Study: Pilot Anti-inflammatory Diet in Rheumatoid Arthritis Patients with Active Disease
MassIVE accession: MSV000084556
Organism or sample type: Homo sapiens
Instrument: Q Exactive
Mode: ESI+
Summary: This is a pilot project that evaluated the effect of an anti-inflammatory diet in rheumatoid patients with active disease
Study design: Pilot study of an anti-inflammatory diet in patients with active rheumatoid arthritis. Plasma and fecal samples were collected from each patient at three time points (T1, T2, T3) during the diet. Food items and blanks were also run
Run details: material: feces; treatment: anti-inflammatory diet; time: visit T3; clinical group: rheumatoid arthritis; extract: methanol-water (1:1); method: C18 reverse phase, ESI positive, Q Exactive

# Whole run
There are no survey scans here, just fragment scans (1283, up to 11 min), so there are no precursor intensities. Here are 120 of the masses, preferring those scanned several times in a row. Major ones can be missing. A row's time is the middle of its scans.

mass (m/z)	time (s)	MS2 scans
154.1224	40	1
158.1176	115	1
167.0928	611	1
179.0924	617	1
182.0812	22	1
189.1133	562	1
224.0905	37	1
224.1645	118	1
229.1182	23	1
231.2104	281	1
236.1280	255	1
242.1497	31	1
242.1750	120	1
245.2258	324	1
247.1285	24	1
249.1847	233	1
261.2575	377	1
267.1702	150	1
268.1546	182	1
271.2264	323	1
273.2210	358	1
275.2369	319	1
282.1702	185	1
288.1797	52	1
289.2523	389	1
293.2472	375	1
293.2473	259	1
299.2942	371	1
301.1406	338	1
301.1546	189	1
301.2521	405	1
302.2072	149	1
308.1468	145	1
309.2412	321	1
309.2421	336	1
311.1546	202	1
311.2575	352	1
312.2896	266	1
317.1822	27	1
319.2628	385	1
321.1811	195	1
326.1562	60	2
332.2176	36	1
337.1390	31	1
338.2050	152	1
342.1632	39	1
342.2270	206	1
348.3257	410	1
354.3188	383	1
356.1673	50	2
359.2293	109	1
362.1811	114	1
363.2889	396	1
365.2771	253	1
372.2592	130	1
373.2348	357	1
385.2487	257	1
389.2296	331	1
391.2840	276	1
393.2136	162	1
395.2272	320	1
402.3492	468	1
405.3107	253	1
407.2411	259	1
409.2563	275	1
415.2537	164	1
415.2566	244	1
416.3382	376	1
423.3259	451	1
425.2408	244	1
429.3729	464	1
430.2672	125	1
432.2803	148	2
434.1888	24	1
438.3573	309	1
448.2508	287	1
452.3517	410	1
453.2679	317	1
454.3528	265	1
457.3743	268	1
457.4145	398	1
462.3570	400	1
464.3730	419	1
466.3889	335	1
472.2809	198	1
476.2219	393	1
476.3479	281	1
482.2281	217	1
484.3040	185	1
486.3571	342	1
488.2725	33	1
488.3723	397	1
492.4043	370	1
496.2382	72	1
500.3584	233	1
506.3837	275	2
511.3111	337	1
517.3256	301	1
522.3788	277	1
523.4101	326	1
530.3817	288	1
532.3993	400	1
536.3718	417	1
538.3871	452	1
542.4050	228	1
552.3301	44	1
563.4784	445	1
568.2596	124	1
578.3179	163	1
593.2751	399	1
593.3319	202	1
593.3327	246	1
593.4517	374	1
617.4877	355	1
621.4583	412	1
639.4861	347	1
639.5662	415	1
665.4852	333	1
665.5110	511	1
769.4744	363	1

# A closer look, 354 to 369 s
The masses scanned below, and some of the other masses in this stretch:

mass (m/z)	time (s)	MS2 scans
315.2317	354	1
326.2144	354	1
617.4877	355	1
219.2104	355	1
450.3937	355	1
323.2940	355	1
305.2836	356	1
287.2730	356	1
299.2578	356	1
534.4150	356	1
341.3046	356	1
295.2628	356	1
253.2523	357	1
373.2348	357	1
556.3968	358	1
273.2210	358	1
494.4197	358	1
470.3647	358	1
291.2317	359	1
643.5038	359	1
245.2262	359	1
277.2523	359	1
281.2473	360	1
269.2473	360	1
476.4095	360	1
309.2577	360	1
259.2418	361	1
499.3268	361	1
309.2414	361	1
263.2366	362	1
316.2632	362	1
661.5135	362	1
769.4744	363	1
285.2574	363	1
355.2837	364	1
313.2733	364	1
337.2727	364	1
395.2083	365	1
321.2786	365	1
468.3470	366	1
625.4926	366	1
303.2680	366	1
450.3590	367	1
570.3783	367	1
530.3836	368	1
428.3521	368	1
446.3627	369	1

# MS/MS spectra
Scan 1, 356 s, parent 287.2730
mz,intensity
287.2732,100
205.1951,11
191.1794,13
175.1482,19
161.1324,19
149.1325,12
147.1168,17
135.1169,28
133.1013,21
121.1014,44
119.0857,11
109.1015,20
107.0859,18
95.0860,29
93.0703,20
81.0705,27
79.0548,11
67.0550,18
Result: The ion is C21H35+. Estimated probability 0.99.
Peak formulas, by exact mass:
- 67.0550 C5H7+
- 79.0548 C6H7+
- 81.0705 C6H9+
- 93.0703 C7H9+ (C14H26 lost)
- 95.0860 C7H11+ (C14H24 lost)
- 107.0859 C8H11+ (C13H24 lost)
- 109.1015 C8H13+ (C13H22 lost)
- 119.0857 C9H11+ (C12H24 lost)
- 121.1014 C9H13+ (C12H22 lost)
- 133.1013 C10H13+ (C11H22 lost)
- 135.1169 C10H15+ (C11H20 lost)
- 147.1168 C11H15+ (C10H20 lost)
- 149.1325 C11H17+ (C10H18 lost)
- 161.1324 C12H17+ (C9H18 lost)
- 175.1482 C13H19+ (C8H16 lost)
- 191.1794 C14H23+ (C7H12 lost)
- 205.1951 C15H25+ (C6H10 lost)
- 287.2732 precursor

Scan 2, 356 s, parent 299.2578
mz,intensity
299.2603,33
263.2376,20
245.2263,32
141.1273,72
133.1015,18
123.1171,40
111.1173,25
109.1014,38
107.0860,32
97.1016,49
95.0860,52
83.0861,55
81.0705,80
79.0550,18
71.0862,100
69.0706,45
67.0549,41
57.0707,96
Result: Likely formula C18H34O3 ([M+H]+, ion C18H35O3+). Estimated probability 0.83.
Peak formulas, by exact mass:
- 57.0707 C4H9+
- 67.0549 C5H7+
- 69.0706 C5H9+
- 71.0862 C5H11+
- 79.0550 C6H7+
- 81.0705 C6H9+
- 83.0861 C6H11+
- 95.0860 C7H11+
- 97.1016 C7H13+
- 107.0860 C8H11+
- 109.1014 C8H13+ (C10H22O3 lost)
- 111.1173 C8H15+ (C10H20O3 lost)
- 123.1171 C9H15+ (C9H20O3 lost)
- 133.1015 C10H13+
- 141.1273 C9H17O+ (C9H18O2 lost)
- 245.2263 C18H29+ (3 H2O lost)
- 263.2376 C18H31O+ (2 H2O lost)
- 299.2603 precursor

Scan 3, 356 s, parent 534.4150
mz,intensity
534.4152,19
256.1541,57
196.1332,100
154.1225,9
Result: Best ion formula, uncertain: C32H56NO5+. Estimated probability 0.72.
Peak formulas, by exact mass:
- 154.1225 C9H16NO+
- 196.1332 C11H18NO2+
- 256.1541 C13H22NO4+
- 534.4152 precursor

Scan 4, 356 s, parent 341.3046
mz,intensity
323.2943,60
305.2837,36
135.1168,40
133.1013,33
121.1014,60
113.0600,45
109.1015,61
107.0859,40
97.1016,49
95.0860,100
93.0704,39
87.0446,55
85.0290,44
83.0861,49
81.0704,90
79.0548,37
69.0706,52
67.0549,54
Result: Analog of FA 22:1; mass difference +1.9793, +O -CH2. 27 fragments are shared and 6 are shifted. Likely C21H40O3, observed as [M+H]+. Treat the relationship as a lead only.
Peak formulas, by exact mass:
- 67.0549 C5H7+
- 69.0706 C5H9+
- 79.0548 C6H7+
- 81.0704 C6H9+
- 83.0861 C6H11+
- 85.0290 C4H5O2+
- 87.0446 C4H7O2+
- 93.0704 C7H9+
- 95.0860 C7H11+
- 97.1016 C7H13+
- 107.0859 C8H11+
- 109.1015 C8H13+
- 113.0600 C6H9O2+
- 121.1014 C9H13+
- 135.1168 C10H15+
- 305.2837 C21H37O+ (2 H2O lost)
- 323.2943 C21H39O2+ (H2O lost)

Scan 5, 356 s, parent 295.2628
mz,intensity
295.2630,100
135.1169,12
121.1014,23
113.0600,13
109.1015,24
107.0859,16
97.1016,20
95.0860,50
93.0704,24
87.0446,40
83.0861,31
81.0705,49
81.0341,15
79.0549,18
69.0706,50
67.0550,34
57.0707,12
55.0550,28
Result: The ion is C19H35O2+. Estimated probability 0.99.
Peak formulas, by exact mass:
- 55.0550 C4H7+
- 57.0707 C4H9+
- 67.0550 C5H7+
- 69.0706 C5H9+
- 79.0549 C6H7+
- 81.0341 C5H5O+
- 81.0705 C6H9+
- 83.0861 C6H11+
- 87.0446 C4H7O2+
- 93.0704 C7H9+
- 95.0860 C7H11+
- 97.1016 C7H13+ (C12H22O2 lost)
- 107.0859 C8H11+ (C11H24O2 lost)
- 109.1015 C8H13+ (C11H22O2 lost)
- 113.0600 C6H9O2+ (C13H26 lost)
- 121.1014 C9H13+ (C10H22O2 lost)
- 135.1169 C10H15+ (C9H20O2 lost)
- 295.2630 precursor

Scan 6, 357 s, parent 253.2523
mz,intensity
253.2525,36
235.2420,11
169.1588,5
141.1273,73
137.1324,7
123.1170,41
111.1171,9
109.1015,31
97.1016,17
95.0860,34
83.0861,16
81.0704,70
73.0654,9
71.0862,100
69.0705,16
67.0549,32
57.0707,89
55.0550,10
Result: The ion is C17H33O+. Estimated probability 1.00. Class: Fatty Acyls.
Peak formulas, by exact mass:
- 55.0550 C4H7+ (C13H26O lost)
- 57.0707 C4H9+ (C13H24O lost)
- 67.0549 C5H7+ (C12H26O lost)
- 69.0705 C5H9+ (C12H24O lost)
- 71.0862 C5H11+ (C12H22O lost)
- 73.0654 C4H9O+ (C13H24 lost)
- 81.0704 C6H9+ (C11H24O lost)
- 83.0861 C6H11+ (C11H22O lost)
- 95.0860 C7H11+ (C10H22O lost)
- 97.1016 C7H13+ (C10H20O lost)
- 109.1015 C8H13+ (C9H20O lost)
- 111.1171 C8H15+ (C9H18O lost)
- 123.1170 C9H15+ (C8H18O lost)
- 137.1324 C10H17+ (C7H16O lost)
- 141.1273 C9H17O+ (C8H16 lost)
- 169.1588 C11H21O+ (C6H12 lost)
- 235.2420 C17H31+ (H2O lost)
- 253.2525 precursor

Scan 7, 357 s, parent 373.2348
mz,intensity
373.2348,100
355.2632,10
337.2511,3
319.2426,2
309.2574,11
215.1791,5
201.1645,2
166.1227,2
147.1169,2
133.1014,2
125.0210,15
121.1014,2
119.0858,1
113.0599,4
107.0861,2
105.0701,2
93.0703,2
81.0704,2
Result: Best ion formula, uncertain: C21H34NaO4+. Estimated probability 0.68. Class: Steroids and steroid derivatives. A better scan would help confirm this.
Possible structures for C21H34O4 [M+Na]+ (probability):
- Tetrahydrocorticosterone, CC12CC(O)C3C(CCC4CC(O)CCC43C)C1CCC2C(=O)CO, p=20%
- other, p=80%
Peak formulas, by exact mass:
- 81.0704 C6H9+
- 93.0703 C7H9+
- 105.0701 C8H9+
- 107.0861 C8H11+
- 113.0599 C6H9O2+
- 119.0858 C9H11+
- 121.1014 C9H13+
- 125.0210 C4H6NaO3+
- 133.1014 C10H13+
- 147.1169 C11H15+
- 201.1645 C15H21+ (C6H13NaO4 lost)
- 215.1791 C16H23+ (C5H11NaO4 lost)
- 373.2348 precursor

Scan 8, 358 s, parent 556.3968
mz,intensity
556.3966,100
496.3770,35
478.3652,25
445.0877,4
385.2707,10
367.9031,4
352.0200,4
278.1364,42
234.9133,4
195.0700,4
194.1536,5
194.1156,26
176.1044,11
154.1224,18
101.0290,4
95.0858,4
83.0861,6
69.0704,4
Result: Likely formula C32H55NO5 ([M+Na]+, ion C32H55NNaO5+). Estimated probability 0.90.
Peak formulas, by exact mass:
- 69.0704 C5H9+
- 83.0861 C6H11+
- 95.0858 C7H11+
- 154.1224 C9H16NO+
- 176.1044 C9H15NNaO+
- 194.1156 C9H17NNaO2+
- 194.1536 C12H20NO+
- 278.1364 C13H21NNaO4+
- 385.2707 C23H38NaO3+ (C9H17NO2 lost)
- 478.3652 C30H49NNaO2+ (C2H6O3 lost)
- 496.3770 C30H51NNaO3+ (C2H4O2 lost)
- 556.3966 precursor

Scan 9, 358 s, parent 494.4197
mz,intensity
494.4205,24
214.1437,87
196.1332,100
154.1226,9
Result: Best ion formula, uncertain: C30H56NO4+. Estimated probability 0.51.
Peak formulas, by exact mass:
- 154.1226 C9H16NO+
- 196.1332 C11H18NO2+
- 214.1437 C11H20NO3+
- 494.4205 precursor

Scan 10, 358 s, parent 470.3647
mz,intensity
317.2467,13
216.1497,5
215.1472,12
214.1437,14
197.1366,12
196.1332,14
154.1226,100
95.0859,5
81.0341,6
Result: Tentative formulas, best first: C27H52NO3S+, score 0.61. If right, neutral C27H51NO3S, [M+H]+. If C27H52NO3S+: fragments: 215.1472 C12H23OS+, 214.1437 C11H20NO3+, 197.1366 C12H21S+, 196.1332 C11H18NO2+, 154.1226 C9H16NO+, 95.0859 C7H11+, 81.0341 C5H5O+.

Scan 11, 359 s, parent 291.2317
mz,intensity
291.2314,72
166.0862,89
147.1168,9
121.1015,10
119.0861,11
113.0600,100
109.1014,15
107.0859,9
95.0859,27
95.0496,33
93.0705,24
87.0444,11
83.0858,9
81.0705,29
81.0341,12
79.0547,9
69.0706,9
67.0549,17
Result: The ion is C19H31O2+. Estimated probability 1.00.
Peak formulas, by exact mass:
- 67.0549 C5H7+
- 69.0706 C5H9+
- 79.0547 C6H7+
- 81.0341 C5H5O+
- 81.0705 C6H9+
- 83.0858 C6H11+
- 87.0444 C4H7O2+
- 93.0705 C7H9+ (C12H22O2 lost)
- 95.0496 C6H7O+ (C13H24O lost)
- 95.0859 C7H11+ (C12H20O2 lost)
- 107.0859 C8H11+ (C11H20O2 lost)
- 109.1014 C8H13+ (C11H18O2 lost)
- 113.0600 C6H9O2+ (C13H22 lost)
- 119.0861 C9H11+ (C10H20O2 lost)
- 121.1015 C9H13+ (C10H18O2 lost)
- 147.1168 C11H15+ (C8H16O2 lost)
- 291.2314 precursor

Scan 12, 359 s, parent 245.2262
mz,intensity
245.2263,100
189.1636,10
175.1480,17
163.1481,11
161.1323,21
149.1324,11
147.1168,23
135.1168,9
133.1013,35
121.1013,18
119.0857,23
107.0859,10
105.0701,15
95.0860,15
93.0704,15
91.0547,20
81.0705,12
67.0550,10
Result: The ion is C18H29+. May be an in-source fragment. Estimated probability 1.00.
Peak formulas, by exact mass:
- 67.0550 C5H7+ (C13H22 lost)
- 81.0705 C6H9+ (C12H20 lost)
- 91.0547 C7H7+ (C11H22 lost)
- 93.0704 C7H9+ (C11H20 lost)
- 95.0860 C7H11+ (C11H18 lost)
- 105.0701 C8H9+ (C10H20 lost)
- 107.0859 C8H11+ (C10H18 lost)
- 119.0857 C9H11+ (C9H18 lost)
- 121.1013 C9H13+ (C9H16 lost)
- 133.1013 C10H13+ (C8H16 lost)
- 135.1168 C10H15+ (C8H14 lost)
- 147.1168 C11H15+ (C7H14 lost)
- 149.1324 C11H17+ (C7H12 lost)
- 161.1323 C12H17+ (C6H12 lost)
- 163.1481 C12H19+ (C6H10 lost)
- 175.1480 C13H19+ (C5H10 lost)
- 189.1636 C14H21+ (C4H8 lost)
- 245.2263 precursor

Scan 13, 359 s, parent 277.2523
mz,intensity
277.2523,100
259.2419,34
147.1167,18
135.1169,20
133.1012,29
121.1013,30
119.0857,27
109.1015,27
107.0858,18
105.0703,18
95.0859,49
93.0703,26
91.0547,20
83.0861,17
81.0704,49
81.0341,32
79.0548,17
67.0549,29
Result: The ion is C19H33O+. Estimated probability 0.99.
Peak formulas, by exact mass:
- 67.0549 C5H7+
- 79.0548 C6H7+ (C13H26O lost)
- 81.0341 C5H5O+ (C14H28 lost)
- 81.0704 C6H9+ (C13H24O lost)
- 83.0861 C6H11+ (C13H22O lost)
- 91.0547 C7H7+ (C12H26O lost)
- 93.0703 C7H9+ (C12H24O lost)
- 95.0859 C7H11+ (C12H22O lost)
- 105.0703 C8H9+ (C11H24O lost)
- 107.0858 C8H11+ (C11H22O lost)
- 109.1015 C8H13+ (C11H20O lost)
- 119.0857 C9H11+ (C10H22O lost)
- 121.1013 C9H13+ (C10H20O lost)
- 133.1012 C10H13+ (C9H20O lost)
- 135.1169 C10H15+ (C9H18O lost)
- 147.1167 C11H15+ (C8H18O lost)
- 259.2419 C19H31+ (H2O lost)
- 277.2523 precursor

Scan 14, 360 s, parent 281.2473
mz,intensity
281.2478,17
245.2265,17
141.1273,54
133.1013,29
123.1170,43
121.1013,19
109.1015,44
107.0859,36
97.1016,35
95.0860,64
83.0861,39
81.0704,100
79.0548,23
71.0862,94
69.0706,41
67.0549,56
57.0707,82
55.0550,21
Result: Appears at about the same time as scan 2, and together they fit one molecule, C18H34O3, as [M+H]+ there and [M+H-H2O]+ here. So this ion is probably C18H33O2+.
Peak formulas, by exact mass:
- 55.0550 C4H7+
- 57.0707 C4H9+
- 67.0549 C5H7+
- 69.0706 C5H9+
- 71.0862 C5H11+
- 79.0548 C6H7+
- 81.0704 C6H9+
- 83.0861 C6H11+ (C12H22O2 lost)
- 95.0860 C7H11+ (C11H22O2 lost)
- 97.1016 C7H13+ (C11H20O2 lost)
- 107.0859 C8H11+ (C10H22O2 lost)
- 109.1015 C8H13+ (C10H20O2 lost)
- 121.1013 C9H13+ (C9H20O2 lost)
- 123.1170 C9H15+ (C9H18O2 lost)
- 133.1013 C10H13+
- 141.1273 C9H17O+ (C9H16O lost)
- 245.2265 C18H29+ (2 H2O lost)
- 281.2478 precursor

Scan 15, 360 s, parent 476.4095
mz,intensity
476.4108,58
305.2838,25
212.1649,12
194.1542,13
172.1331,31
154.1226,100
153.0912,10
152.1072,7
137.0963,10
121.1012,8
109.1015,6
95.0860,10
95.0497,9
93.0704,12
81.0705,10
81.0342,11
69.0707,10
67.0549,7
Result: The ion is C30H54NO3+. Estimated probability 0.96.
Peak formulas, by exact mass:
- 67.0549 C5H7+
- 69.0707 C5H9+
- 81.0342 C5H5O+
- 81.0705 C6H9+
- 93.0704 C7H9+
- 95.0497 C6H7O+
- 95.0860 C7H11+
- 109.1015 C8H13+
- 121.1012 C9H13+
- 137.0963 C9H13O+
- 152.1072 C9H14NO+
- 153.0912 C9H13O2+
- 154.1226 C9H16NO+
- 172.1331 C9H18NO2+
- 194.1542 C12H20NO+
- 212.1649 C12H22NO2+
- 305.2838 C21H37O+ (C9H17NO2 lost)
- 476.4108 precursor

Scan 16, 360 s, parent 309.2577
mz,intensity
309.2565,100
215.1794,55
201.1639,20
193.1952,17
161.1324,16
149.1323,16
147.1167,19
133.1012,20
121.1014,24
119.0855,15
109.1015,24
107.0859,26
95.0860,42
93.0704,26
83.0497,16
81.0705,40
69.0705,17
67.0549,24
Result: Best ion formula, uncertain: C23H33+. A better scan would help confirm this. Estimated probability 0.68.
Peak formulas, by exact mass:
- 67.0549 C5H7+
- 69.0705 C5H9+
- 81.0705 C6H9+
- 93.0704 C7H9+
- 95.0860 C7H11+
- 107.0859 C8H11+
- 109.1015 C8H13+
- 119.0855 C9H11+ (C14H22 lost)
- 121.1014 C9H13+ (C14H20 lost)
- 133.1012 C10H13+ (C13H20 lost)
- 147.1167 C11H15+ (C12H18 lost)
- 149.1323 C11H17+ (C12H16 lost)
- 161.1324 C12H17+ (C11H16 lost)
- 193.1952 C14H25+ (C9H8 lost)
- 201.1639 C15H21+ (C8H12 lost)
- 215.1794 C16H23+ (C7H10 lost)
- 309.2565 precursor

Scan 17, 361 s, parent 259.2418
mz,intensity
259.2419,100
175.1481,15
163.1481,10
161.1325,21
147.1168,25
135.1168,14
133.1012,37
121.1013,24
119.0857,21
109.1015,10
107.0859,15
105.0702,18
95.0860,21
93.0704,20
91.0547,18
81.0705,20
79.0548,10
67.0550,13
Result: The ion is C19H31+. Estimated probability 1.00.
Peak formulas, by exact mass:
- 67.0550 C5H7+ (C14H24 lost)
- 79.0548 C6H7+ (C13H24 lost)
- 81.0705 C6H9+ (C13H22 lost)
- 91.0547 C7H7+ (C12H24 lost)
- 93.0704 C7H9+ (C12H22 lost)
- 95.0860 C7H11+ (C12H20 lost)
- 105.0702 C8H9+ (C11H22 lost)
- 107.0859 C8H11+ (C11H20 lost)
- 109.1015 C8H13+ (C11H18 lost)
- 119.0857 C9H11+ (C10H20 lost)
- 121.1013 C9H13+ (C10H18 lost)
- 133.1012 C10H13+ (C9H18 lost)
- 135.1168 C10H15+ (C9H16 lost)
- 147.1168 C11H15+ (C8H16 lost)
- 161.1325 C12H17+ (C7H14 lost)
- 163.1481 C12H19+ (C7H12 lost)
- 175.1481 C13H19+ (C6H12 lost)
- 259.2419 precursor

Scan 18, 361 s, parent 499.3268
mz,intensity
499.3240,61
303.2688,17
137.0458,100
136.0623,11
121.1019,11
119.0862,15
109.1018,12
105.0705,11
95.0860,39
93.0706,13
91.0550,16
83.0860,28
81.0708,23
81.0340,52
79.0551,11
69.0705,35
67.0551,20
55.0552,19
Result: By mass alone: 137.0458 C5H5N4O+, 136.0623 C5H6N5+, 121.1019 C9H13+, 119.0862 C9H11+, 109.1018 C8H13+, 105.0705 C8H9+, 95.0860 C7H11+, 93.0706 C7H9+, 83.0860 C6H11+, 81.0340 C5H5O+, 69.0705 C5H9+.

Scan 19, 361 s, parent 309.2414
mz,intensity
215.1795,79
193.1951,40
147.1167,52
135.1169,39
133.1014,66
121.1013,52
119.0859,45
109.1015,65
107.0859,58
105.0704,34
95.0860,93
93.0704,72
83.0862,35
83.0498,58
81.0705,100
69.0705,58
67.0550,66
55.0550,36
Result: The ion is C19H33O3+. Estimated probability 1.00.
Peak formulas, by exact mass:
- 55.0550 C4H7+
- 67.0550 C5H7+
- 69.0705 C5H9+
- 81.0705 C6H9+
- 83.0498 C5H7O+
- 83.0862 C6H11+
- 93.0704 C7H9+
- 95.0860 C7H11+
- 105.0704 C8H9+
- 107.0859 C8H11+
- 109.1015 C8H13+
- 119.0859 C9H11+ (C10H22O3 lost)
- 121.1013 C9H13+ (C10H20O3 lost)
- 133.1014 C10H13+ (C9H20O3 lost)
- 135.1169 C10H15+ (C9H18O3 lost)
- 147.1167 C11H15+ (C8H18O3 lost)
- 193.1951 C14H25+ (C5H8O3 lost)
- 215.1795 C16H23+

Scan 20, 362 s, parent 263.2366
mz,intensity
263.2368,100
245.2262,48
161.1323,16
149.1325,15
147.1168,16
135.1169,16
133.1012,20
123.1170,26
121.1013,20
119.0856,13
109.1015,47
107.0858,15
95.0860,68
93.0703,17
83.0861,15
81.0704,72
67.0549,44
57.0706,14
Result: The ion is C18H31O+. Estimated probability 1.00. Class: Fatty Acyls.
Peak formulas, by exact mass:
- 57.0706 C4H9+
- 67.0549 C5H7+ (C13H24O lost)
- 81.0704 C6H9+ (C12H22O lost)
- 83.0861 C6H11+ (C12H20O lost)
- 93.0703 C7H9+ (C11H22O lost)
- 95.0860 C7H11+ (C11H20O lost)
- 107.0858 C8H11+ (C10H20O lost)
- 109.1015 C8H13+ (C10H18O lost)
- 119.0856 C9H11+ (C9H20O lost)
- 121.1013 C9H13+ (C9H18O lost)
- 123.1170 C9H15+ (C9H16O lost)
- 133.1012 C10H13+ (C8H18O lost)
- 135.1169 C10H15+ (C8H16O lost)
- 147.1168 C11H15+ (C7H16O lost)
- 149.1325 C11H17+ (C7H14O lost)
- 161.1323 C12H17+ (C6H14O lost)
- 245.2262 C18H29+ (H2O lost)
- 263.2368 precursor

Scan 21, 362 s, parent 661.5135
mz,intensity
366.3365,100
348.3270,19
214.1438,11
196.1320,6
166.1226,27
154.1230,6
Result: By mass alone: 166.1226 C10H16NO+, 154.1230 C9H16NO+.

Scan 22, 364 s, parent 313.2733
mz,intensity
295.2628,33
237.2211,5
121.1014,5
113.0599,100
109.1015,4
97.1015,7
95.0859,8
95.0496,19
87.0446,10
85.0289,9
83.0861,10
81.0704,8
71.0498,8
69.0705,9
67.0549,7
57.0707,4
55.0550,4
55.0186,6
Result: The ion is C19H37O3+. Estimated probability 0.99.
Peak formulas, by exact mass:
- 55.0186 C3H3O+
- 55.0550 C4H7+
- 57.0707 C4H9+
- 67.0549 C5H7+
- 69.0705 C5H9+
- 71.0498 C4H7O+
- 81.0704 C6H9+
- 83.0861 C6H11+
- 85.0289 C4H5O2+
- 87.0446 C4H7O2+
- 95.0496 C6H7O+
- 95.0859 C7H11+
- 97.1015 C7H13+
- 109.1015 C8H13+
- 113.0599 C6H9O2+
- 121.1014 C9H13+
- 237.2211 C16H29O+ (C3H8O2 lost)
- 295.2628 C19H35O2+ (H2O lost)

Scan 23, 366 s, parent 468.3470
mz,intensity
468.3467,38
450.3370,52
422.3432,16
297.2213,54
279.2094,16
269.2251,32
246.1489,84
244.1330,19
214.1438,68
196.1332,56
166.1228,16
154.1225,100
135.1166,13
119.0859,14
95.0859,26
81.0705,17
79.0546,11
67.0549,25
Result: Best ion formula, uncertain: C30H46NO3+. Estimated probability 0.85.
Peak formulas, by exact mass:
- 67.0549 C5H7+
- 79.0546 C6H7+
- 81.0705 C6H9+
- 95.0859 C7H11+
- 119.0859 C9H11+
- 135.1166 C10H15+
- 154.1225 C9H16NO+
- 166.1228 C10H16NO+
- 196.1332 C11H18NO2+
- 214.1438 C11H20NO3+
- 244.1330 C15H18NO2+
- 246.1489 C15H20NO2+
- 297.2213 C21H29O+ (C9H17NO2 lost)
- 422.3432 C29H44NO+ (CH2O2 lost)
- 450.3370 C30H44NO2+ (H2O lost)
- 468.3467 precursor

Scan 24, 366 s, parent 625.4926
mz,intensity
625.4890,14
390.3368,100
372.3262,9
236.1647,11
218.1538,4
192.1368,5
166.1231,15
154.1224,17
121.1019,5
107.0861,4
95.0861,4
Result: By mass alone: 166.1231 C10H16NO+, 121.1019 C9H13+. Tentative formulas, best first: C39H65N2O4+, score 0.41.

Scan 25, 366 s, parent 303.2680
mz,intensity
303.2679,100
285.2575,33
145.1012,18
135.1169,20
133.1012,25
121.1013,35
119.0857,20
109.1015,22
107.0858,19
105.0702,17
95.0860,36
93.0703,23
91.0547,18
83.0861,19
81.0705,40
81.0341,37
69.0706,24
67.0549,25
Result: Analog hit: FA 20:3 | [M+H-H2O]+ | delta +14.0157 | +CH2. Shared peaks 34, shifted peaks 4. That gives C21H35O+. Likely change: one more CH2 (methylated form or homolog). The scaffold is a hypothesis.
Peak formulas, by exact mass:
- 67.0549 C5H7+
- 69.0706 C5H9+
- 81.0705 C6H9+
- 83.0861 C6H11+
- 91.0547 C7H7+
- 93.0703 C7H9+
- 95.0860 C7H11+
- 105.0702 C8H9+ (C13H26O lost)
- 107.0858 C8H11+ (C13H24O lost)
- 109.1015 C8H13+ (C13H22O lost)
- 119.0857 C9H11+ (C12H24O lost)
- 121.1013 C9H13+ (C12H22O lost)
- 133.1012 C10H13+ (C11H22O lost)
- 135.1169 C10H15+ (C11H20O lost)
- 145.1012 C11H13+ (C10H22O lost)
- 285.2575 C21H33+ (H2O lost)
- 303.2679 precursor

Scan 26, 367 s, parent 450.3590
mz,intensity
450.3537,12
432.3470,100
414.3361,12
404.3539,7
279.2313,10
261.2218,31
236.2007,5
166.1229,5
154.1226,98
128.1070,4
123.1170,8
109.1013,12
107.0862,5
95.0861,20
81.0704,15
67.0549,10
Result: Level 4: C27H48NO4+.
Peak formulas, by exact mass:
- 67.0549 C5H7+
- 81.0704 C6H9+
- 95.0861 C7H11+
- 107.0862 C8H11+
- 109.1013 C8H13+
- 123.1170 C9H15+
- 128.1070 C7H14NO+
- 154.1226 C9H16NO+
- 166.1229 C10H16NO+
- 236.2007 C15H26NO+
- 261.2218 C18H29O+ (C9H19NO3 lost)
- 279.2313 C18H31O2+ (C9H17NO2 lost)
- 404.3539 C26H46NO2+ (CH2O2 lost)
- 414.3361 C27H44NO2+ (2 H2O lost)
- 432.3470 C27H46NO3+ (H2O lost)
- 450.3537 precursor

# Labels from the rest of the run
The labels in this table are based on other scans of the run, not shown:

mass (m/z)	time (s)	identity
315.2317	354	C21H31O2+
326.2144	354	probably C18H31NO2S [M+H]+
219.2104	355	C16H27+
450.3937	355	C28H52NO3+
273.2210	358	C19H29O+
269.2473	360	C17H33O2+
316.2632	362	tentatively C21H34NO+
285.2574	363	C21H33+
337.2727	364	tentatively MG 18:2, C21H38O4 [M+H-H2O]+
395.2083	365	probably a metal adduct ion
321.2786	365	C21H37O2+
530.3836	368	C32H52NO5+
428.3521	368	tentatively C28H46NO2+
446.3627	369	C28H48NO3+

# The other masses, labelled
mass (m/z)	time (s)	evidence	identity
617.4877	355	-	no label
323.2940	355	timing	probably [M+H-H2O]+ of the molecule that gives 341.3046 (C21H40O3)
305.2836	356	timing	probably [M+H-2H2O]+ of the molecule that gives 341.3046 (C21H40O3)
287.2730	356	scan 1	C21H35+
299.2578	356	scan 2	probably C18H34O3 [M+H]+
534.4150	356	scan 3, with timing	probably [M+H]+ of the molecule that gives 556.3968 (C32H55NO5)
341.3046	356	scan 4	probably C21H40O3 [M+H]+
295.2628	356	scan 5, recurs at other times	C19H35O2+ (perhaps background, or a peak's tail)
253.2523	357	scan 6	C17H33O+
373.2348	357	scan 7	tentatively C21H34NaO4+
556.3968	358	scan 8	probably C32H55NO5 [M+Na]+
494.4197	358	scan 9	tentatively C30H56NO4+
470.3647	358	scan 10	no label
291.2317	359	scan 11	C19H31O2+
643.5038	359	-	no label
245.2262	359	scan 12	C18H29+
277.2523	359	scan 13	C19H33O+
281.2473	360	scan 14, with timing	probably [M+H-H2O]+ of the molecule that gives 299.2578 (C18H34O3)
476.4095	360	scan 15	C30H54NO3+
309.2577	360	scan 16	tentatively C23H33+
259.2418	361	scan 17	C19H31+
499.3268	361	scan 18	no label
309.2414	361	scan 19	C19H33O3+
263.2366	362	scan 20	C18H31O+
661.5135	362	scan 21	no label
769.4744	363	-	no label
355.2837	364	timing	probably [M+H]+ of the molecule that gives 337.2727 (tentatively MG 18:2)
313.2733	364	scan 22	C19H37O3+
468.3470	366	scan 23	tentatively C30H46NO3+
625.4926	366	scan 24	no label
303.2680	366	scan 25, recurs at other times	C21H35O+ (perhaps background, or a peak's tail)
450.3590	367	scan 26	C27H48NO4+
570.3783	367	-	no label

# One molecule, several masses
- At 356 s, 2 masses probably come from one molecule, C18H34O3: 299.2578 [M+H]+ and 281.2473 [M+H-H2O]+.
- At 356 s, 3 masses probably come from one molecule, C21H40O3: 341.3046 [M+H]+, 323.2940 [M+H-H2O]+ and 305.2836 [M+H-2H2O]+.
- At 358 s, 2 masses probably come from one molecule, C32H55NO5: 556.3968 [M+Na]+ and 534.4150 [M+H]+.
- At 364 s, 2 masses probably come from one molecule, tentatively MG 18:2 (C21H38O4): 337.2727 [M+H-H2O]+ and 355.2837 [M+H]+.